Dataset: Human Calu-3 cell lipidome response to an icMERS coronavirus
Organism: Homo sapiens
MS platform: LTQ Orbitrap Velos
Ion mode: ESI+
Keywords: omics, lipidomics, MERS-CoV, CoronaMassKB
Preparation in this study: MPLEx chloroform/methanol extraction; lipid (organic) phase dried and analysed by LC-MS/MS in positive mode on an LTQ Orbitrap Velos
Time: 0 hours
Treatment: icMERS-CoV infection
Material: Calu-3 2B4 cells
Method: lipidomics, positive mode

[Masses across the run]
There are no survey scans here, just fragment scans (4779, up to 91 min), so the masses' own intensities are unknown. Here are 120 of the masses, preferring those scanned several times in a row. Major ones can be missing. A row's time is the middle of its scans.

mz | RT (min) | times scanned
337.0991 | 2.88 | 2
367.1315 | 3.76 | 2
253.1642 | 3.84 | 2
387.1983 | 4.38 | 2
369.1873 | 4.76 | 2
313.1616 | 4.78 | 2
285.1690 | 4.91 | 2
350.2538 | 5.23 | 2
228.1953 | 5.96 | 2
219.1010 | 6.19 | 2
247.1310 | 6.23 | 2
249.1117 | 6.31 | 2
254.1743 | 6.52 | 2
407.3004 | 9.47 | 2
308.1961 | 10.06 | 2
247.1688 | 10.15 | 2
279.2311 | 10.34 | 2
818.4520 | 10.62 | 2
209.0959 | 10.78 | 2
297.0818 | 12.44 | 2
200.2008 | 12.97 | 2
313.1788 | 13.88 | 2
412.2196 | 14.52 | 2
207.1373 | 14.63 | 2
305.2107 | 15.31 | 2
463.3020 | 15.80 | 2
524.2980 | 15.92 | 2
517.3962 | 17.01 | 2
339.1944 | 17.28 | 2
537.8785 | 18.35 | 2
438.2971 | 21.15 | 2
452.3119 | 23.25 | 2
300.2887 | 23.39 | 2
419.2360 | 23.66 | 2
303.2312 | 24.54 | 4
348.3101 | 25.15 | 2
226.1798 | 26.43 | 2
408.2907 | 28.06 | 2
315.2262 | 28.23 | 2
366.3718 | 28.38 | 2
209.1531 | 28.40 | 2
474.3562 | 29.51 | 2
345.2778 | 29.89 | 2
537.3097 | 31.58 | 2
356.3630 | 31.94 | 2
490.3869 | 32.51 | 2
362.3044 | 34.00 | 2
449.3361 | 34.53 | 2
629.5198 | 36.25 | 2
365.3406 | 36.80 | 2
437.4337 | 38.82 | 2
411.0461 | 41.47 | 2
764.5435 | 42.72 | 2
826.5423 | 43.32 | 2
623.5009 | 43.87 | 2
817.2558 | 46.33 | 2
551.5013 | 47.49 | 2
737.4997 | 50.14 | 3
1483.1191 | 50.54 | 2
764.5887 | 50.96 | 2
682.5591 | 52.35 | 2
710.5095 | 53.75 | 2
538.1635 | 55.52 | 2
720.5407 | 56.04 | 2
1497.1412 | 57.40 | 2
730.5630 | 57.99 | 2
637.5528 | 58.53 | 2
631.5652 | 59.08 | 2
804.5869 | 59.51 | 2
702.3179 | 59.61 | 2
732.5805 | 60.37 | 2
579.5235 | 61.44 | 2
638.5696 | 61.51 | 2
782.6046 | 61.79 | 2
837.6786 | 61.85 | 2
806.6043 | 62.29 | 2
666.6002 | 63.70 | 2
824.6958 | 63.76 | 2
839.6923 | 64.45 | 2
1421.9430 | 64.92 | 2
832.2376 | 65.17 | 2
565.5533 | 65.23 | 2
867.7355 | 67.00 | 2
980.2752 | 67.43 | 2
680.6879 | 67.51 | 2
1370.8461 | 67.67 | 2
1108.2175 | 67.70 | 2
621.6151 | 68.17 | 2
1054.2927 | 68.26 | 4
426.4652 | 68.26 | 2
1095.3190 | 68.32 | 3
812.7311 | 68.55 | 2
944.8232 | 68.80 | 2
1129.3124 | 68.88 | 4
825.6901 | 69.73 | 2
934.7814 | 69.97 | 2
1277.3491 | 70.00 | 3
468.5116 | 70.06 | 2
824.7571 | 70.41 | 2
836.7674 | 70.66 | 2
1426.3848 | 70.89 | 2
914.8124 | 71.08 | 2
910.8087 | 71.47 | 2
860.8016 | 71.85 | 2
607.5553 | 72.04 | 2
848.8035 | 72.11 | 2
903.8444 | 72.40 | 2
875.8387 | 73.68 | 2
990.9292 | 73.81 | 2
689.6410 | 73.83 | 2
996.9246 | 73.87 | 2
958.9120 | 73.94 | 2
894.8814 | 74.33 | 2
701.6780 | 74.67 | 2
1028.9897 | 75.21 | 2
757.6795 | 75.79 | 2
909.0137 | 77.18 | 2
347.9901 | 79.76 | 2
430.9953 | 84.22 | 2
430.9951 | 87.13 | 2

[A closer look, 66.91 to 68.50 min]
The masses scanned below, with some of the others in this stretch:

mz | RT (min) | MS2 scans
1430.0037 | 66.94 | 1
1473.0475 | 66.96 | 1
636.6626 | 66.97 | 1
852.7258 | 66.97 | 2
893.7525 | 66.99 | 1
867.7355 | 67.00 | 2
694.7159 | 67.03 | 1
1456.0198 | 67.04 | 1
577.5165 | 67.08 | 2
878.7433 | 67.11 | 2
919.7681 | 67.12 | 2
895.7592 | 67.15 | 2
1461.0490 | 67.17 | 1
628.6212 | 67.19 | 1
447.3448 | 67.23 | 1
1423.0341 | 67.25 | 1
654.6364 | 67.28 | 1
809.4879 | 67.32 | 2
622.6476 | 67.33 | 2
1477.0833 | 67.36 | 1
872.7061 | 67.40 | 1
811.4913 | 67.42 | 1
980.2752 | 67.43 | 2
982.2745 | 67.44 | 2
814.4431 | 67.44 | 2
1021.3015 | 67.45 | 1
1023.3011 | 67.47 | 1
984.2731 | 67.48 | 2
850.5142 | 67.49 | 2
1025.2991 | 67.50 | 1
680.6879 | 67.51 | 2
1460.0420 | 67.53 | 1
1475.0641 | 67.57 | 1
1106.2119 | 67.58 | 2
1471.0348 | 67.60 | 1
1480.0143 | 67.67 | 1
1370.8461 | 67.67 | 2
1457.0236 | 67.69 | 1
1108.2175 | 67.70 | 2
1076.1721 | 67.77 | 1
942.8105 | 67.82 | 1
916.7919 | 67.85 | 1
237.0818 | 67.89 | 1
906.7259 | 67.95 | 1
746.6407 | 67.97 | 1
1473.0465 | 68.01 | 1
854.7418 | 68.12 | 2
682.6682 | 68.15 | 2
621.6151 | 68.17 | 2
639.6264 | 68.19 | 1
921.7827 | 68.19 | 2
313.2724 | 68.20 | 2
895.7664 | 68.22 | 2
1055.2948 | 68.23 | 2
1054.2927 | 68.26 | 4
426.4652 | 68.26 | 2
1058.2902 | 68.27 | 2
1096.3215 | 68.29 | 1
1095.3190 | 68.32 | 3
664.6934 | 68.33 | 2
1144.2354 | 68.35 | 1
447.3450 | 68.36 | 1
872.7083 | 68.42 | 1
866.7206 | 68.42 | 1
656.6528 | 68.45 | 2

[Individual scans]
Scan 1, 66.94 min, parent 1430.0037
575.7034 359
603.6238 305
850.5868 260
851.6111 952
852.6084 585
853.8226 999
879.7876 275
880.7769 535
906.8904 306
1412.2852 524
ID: Best ion formula, uncertain: C79H147O17P2+. Another ion of the same compound would help confirm this. Much of the strong signal is not assigned to this ion.

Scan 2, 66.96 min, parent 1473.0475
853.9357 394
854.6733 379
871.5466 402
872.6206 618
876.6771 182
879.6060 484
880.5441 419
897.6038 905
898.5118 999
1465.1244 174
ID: Best ion formula, uncertain: C81H152NO17P2+. A better scan would help confirm this. Much of the strong signal is not assigned to this ion.

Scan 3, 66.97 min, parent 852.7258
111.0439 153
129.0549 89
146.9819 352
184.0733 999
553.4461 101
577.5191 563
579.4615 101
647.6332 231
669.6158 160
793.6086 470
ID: Fragments with one fitting formula: 129.0549 C6H9O3+, 111.0439 C6H7O2+. Formula: undetermined. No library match.

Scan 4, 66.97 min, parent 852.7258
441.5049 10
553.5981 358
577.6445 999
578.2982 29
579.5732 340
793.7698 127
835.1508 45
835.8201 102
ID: Best ion formula, uncertain: C51H98NO8+. A better scan would help confirm this.

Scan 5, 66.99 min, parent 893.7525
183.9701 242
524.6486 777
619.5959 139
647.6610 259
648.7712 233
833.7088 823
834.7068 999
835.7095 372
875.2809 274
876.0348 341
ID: Best ion formula, uncertain: C53H101N2O8+. Another ion of the same compound would help confirm this.

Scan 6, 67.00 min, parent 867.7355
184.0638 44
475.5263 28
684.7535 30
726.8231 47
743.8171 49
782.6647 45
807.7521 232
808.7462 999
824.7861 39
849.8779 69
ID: Best ion formula, uncertain: C51H99N2O8+. Another ion of the same compound would help confirm this.

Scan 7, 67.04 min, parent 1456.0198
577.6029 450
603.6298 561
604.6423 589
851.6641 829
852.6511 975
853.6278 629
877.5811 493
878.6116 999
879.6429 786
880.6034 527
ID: Best ion formula, uncertain: C81H149O17P2+. Another ion of the same compound would help confirm this. Much of the strong signal is not assigned to this ion.

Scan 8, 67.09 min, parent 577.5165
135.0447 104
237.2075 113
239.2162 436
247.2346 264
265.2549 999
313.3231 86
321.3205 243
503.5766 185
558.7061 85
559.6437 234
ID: The ion is C37H69O4+. A better scan would help confirm this.

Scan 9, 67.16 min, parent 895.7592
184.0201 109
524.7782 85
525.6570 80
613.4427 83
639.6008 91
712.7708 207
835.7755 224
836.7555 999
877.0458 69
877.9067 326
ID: The ion is C53H104N2O6P+. A better scan would help confirm this.

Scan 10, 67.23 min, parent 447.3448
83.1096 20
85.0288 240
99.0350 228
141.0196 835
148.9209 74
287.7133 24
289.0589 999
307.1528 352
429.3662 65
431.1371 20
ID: Best ion formula, uncertain: C28H47O4+. A better scan would help confirm this. Much of the strong signal is not assigned to this ion.

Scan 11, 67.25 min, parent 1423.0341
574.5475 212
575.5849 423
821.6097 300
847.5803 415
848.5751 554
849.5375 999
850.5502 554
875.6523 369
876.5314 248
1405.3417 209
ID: Best ion formula, uncertain: C77H150NO17P2+. Much of the strong signal is not assigned to this ion.

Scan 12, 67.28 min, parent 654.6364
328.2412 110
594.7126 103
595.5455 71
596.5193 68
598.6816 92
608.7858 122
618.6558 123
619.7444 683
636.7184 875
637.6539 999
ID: Best ion formula, uncertain: C41H84NO4+.

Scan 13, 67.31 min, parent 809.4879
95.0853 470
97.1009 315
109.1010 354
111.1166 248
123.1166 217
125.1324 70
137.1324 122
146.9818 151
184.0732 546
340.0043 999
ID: Fragments with one fitting formula: 137.1324 C10H17+, 125.1324 C9H17+, 123.1166 C9H15+, 111.1166 C8H15+, 109.1010 C8H13+, 97.1009 C7H13+, 95.0853 C7H11+. Formula: undetermined. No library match.

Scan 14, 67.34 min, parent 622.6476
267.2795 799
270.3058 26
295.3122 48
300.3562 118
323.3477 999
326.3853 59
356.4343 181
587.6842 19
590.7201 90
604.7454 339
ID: Best ion formula, uncertain: C41H84NO2+. A better scan would help confirm this. Much of the strong signal is not assigned to this ion.

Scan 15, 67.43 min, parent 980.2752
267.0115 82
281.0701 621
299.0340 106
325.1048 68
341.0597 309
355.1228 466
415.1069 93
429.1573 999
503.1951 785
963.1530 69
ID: Reads as siloxane background ion. A better scan would help confirm this.

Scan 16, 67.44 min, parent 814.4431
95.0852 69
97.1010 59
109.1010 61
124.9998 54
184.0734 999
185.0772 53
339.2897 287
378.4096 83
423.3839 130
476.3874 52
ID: Fragments with one fitting formula: 109.1010 C8H13+, 97.1010 C7H13+, 95.0852 C7H11+. Formula: undetermined. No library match.

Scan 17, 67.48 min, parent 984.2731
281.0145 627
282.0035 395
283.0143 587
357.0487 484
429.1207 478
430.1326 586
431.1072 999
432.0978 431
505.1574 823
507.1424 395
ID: Reads as siloxane background ion. A better scan would help confirm this.

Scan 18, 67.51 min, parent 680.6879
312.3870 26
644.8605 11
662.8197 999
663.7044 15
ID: The ion is C44H90NO3+. A better scan would help confirm this. Much of the strong signal is not assigned to this ion.

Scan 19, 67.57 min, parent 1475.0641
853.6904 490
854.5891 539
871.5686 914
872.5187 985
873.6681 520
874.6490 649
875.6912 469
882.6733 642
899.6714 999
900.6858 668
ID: Best ion formula, uncertain: C81H154NO17P2+. A better scan would help confirm this. Much of the strong signal is not assigned to this ion.

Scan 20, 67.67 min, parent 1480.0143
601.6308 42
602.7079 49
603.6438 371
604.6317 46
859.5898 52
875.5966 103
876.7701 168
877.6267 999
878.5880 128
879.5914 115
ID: Best ion formula, uncertain: C81H150NaO17P2+. A better scan would help confirm this. Much of the strong signal is not assigned to this ion.

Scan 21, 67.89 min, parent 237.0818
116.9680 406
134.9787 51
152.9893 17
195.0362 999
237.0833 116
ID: Reads as inorganic or metal-containing ion.

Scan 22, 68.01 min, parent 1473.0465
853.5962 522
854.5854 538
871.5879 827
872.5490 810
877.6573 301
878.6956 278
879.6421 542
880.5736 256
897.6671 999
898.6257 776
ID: Best ion formula, uncertain: C81H152NO17P2+. Much of the strong signal is not assigned to this ion.

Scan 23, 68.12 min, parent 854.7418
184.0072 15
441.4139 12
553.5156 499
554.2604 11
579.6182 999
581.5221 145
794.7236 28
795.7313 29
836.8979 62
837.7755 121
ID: The ion is C51H100NO8+. A better scan would help confirm this.

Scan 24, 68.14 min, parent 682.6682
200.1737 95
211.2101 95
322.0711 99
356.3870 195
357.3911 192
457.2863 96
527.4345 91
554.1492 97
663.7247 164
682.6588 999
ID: Best ion formula, uncertain: C43H88NO4+.

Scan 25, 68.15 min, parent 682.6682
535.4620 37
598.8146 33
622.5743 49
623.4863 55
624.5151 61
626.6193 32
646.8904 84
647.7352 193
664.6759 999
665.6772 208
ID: Best ion formula, uncertain: C43H88NO4+.

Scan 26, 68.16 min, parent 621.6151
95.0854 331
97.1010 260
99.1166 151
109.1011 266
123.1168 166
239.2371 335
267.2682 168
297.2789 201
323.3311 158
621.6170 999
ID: Candidate ion formulas, none certain: C41H81O3+, score 0.80. The first would be C41H80O3 as [M+H]+. Under C41H81O3+: fragment formulas: 323.3311 C22H43O+, 297.2789 C19H37O2+, 267.2682 C18H35O+, 239.2371 C16H31O+, 123.1168 C9H15+, 109.1011 C8H13+, 99.1166 C7H15+, 97.1010 C7H13+, 95.0854 C7H11+. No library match.

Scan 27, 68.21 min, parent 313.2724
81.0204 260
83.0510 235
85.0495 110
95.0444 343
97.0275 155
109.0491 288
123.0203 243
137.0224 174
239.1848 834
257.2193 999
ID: Best ion formula, uncertain: C19H37O3+. A better scan would help confirm this. Much of the strong signal is not assigned to this ion.

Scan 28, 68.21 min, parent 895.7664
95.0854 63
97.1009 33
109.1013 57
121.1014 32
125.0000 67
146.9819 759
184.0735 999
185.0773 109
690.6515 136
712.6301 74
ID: Fragments with one fitting formula: 109.1013 C8H13+, 95.0854 C7H11+. Formula: undetermined. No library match.

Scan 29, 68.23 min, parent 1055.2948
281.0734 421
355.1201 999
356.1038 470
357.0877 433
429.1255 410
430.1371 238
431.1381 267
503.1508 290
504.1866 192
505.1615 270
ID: Reads as siloxane background ion. A better scan would help confirm this.

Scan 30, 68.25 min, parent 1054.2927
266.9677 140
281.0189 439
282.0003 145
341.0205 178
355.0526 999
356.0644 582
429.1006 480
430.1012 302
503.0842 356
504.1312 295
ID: Reads as siloxane background ion. A better scan would help confirm this.

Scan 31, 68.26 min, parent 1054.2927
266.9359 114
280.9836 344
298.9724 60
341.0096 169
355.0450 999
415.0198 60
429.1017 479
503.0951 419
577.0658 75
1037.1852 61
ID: Reads as siloxane background ion. A better scan would help confirm this.

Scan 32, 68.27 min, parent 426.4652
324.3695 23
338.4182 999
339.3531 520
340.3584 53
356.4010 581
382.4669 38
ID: The ion is C28H60NO+. A better scan would help confirm this. Much of the strong signal is not assigned to this ion.

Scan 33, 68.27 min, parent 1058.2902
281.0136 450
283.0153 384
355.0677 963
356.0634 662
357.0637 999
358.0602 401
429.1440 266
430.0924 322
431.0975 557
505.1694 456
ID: Reads as siloxane background ion. A better scan would help confirm this.

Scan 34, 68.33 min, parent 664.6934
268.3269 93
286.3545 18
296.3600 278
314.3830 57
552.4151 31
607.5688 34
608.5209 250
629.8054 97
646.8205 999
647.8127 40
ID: The ion is C44H90NO2+. A better scan would help confirm this. Much of the strong signal is not assigned to this ion.

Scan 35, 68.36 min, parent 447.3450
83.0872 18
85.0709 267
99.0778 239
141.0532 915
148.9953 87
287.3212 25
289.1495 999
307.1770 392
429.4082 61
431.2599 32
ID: Best ion formula, uncertain: C28H47O4+. A better scan would help confirm this. Much of the strong signal is not assigned to this ion.

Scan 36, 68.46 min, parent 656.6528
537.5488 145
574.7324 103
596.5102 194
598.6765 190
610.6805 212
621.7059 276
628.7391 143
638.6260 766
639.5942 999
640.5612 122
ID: Best ion formula, uncertain: C41H86NO4+. A better scan would help confirm this.

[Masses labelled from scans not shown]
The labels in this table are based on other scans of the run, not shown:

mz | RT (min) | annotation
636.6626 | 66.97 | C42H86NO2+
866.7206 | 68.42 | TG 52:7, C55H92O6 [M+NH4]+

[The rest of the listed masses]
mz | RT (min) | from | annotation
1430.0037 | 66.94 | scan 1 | tentatively C79H147O17P2+ (the spectrum may be mixed)
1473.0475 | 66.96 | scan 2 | tentatively C81H152NO17P2+ (the spectrum may be mixed)
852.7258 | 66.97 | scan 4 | tentatively C51H98NO8+
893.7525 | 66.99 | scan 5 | tentatively C53H101N2O8+
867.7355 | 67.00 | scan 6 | tentatively C51H99N2O8+
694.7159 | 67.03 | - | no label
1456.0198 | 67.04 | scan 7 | tentatively C81H149O17P2+ (the spectrum may be mixed)
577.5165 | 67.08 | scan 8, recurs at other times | probably C37H69O4+ (perhaps background, or a peak's tail)
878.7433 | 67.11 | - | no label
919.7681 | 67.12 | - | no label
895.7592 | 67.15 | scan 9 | probably C53H104N2O6P+
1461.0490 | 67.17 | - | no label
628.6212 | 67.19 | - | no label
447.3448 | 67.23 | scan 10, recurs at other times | tentatively C28H47O4+ (the spectrum may be mixed) (perhaps background, or a peak's tail)
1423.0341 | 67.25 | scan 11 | tentatively C77H150NO17P2+ (the spectrum may be mixed)
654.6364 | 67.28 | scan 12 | tentatively C41H84NO4+
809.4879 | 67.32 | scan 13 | no label
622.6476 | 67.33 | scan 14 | tentatively C41H84NO2+ (the spectrum may be mixed)
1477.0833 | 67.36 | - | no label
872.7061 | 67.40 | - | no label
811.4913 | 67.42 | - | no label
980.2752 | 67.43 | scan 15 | probably a siloxane background ion
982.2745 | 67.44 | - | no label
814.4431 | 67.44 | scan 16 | no label
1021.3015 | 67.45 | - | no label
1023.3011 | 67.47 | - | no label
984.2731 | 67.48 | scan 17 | probably a siloxane background ion
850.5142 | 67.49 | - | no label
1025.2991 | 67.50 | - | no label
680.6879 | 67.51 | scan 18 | probably C44H90NO3+ (the spectrum may be mixed)
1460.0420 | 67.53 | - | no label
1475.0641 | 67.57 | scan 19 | tentatively C81H154NO17P2+ (the spectrum may be mixed)
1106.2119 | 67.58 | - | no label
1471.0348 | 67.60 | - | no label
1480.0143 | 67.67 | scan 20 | tentatively C81H150NaO17P2+ (the spectrum may be mixed)
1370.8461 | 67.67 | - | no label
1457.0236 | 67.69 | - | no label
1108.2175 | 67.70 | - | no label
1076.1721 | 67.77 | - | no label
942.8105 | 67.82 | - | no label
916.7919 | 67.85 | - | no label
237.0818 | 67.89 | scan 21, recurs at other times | probably an inorganic or metal-containing ion (perhaps background, or a peak's tail)
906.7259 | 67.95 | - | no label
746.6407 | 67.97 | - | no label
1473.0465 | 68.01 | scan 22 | tentatively C81H152NO17P2+ (the spectrum may be mixed)
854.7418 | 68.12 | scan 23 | probably C51H100NO8+
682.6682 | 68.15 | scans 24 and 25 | tentatively C43H88NO4+
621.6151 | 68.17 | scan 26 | no label
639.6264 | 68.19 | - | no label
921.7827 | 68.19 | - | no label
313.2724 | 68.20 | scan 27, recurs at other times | tentatively C19H37O3+ (the spectrum may be mixed) (perhaps background, or a peak's tail)
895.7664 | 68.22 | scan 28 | no label
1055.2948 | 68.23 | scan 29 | probably a siloxane background ion
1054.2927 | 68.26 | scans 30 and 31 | probably a siloxane background ion
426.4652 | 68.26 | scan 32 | probably C28H60NO+ (the spectrum may be mixed)
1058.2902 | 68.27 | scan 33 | probably a siloxane background ion
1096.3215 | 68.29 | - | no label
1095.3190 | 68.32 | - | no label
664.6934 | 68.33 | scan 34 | probably C44H90NO2+ (the spectrum may be mixed)
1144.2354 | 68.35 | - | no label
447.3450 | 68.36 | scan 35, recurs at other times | tentatively C28H47O4+ (the spectrum may be mixed) (perhaps background, or a peak's tail)
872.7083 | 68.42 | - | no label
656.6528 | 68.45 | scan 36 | tentatively C41H86NO4+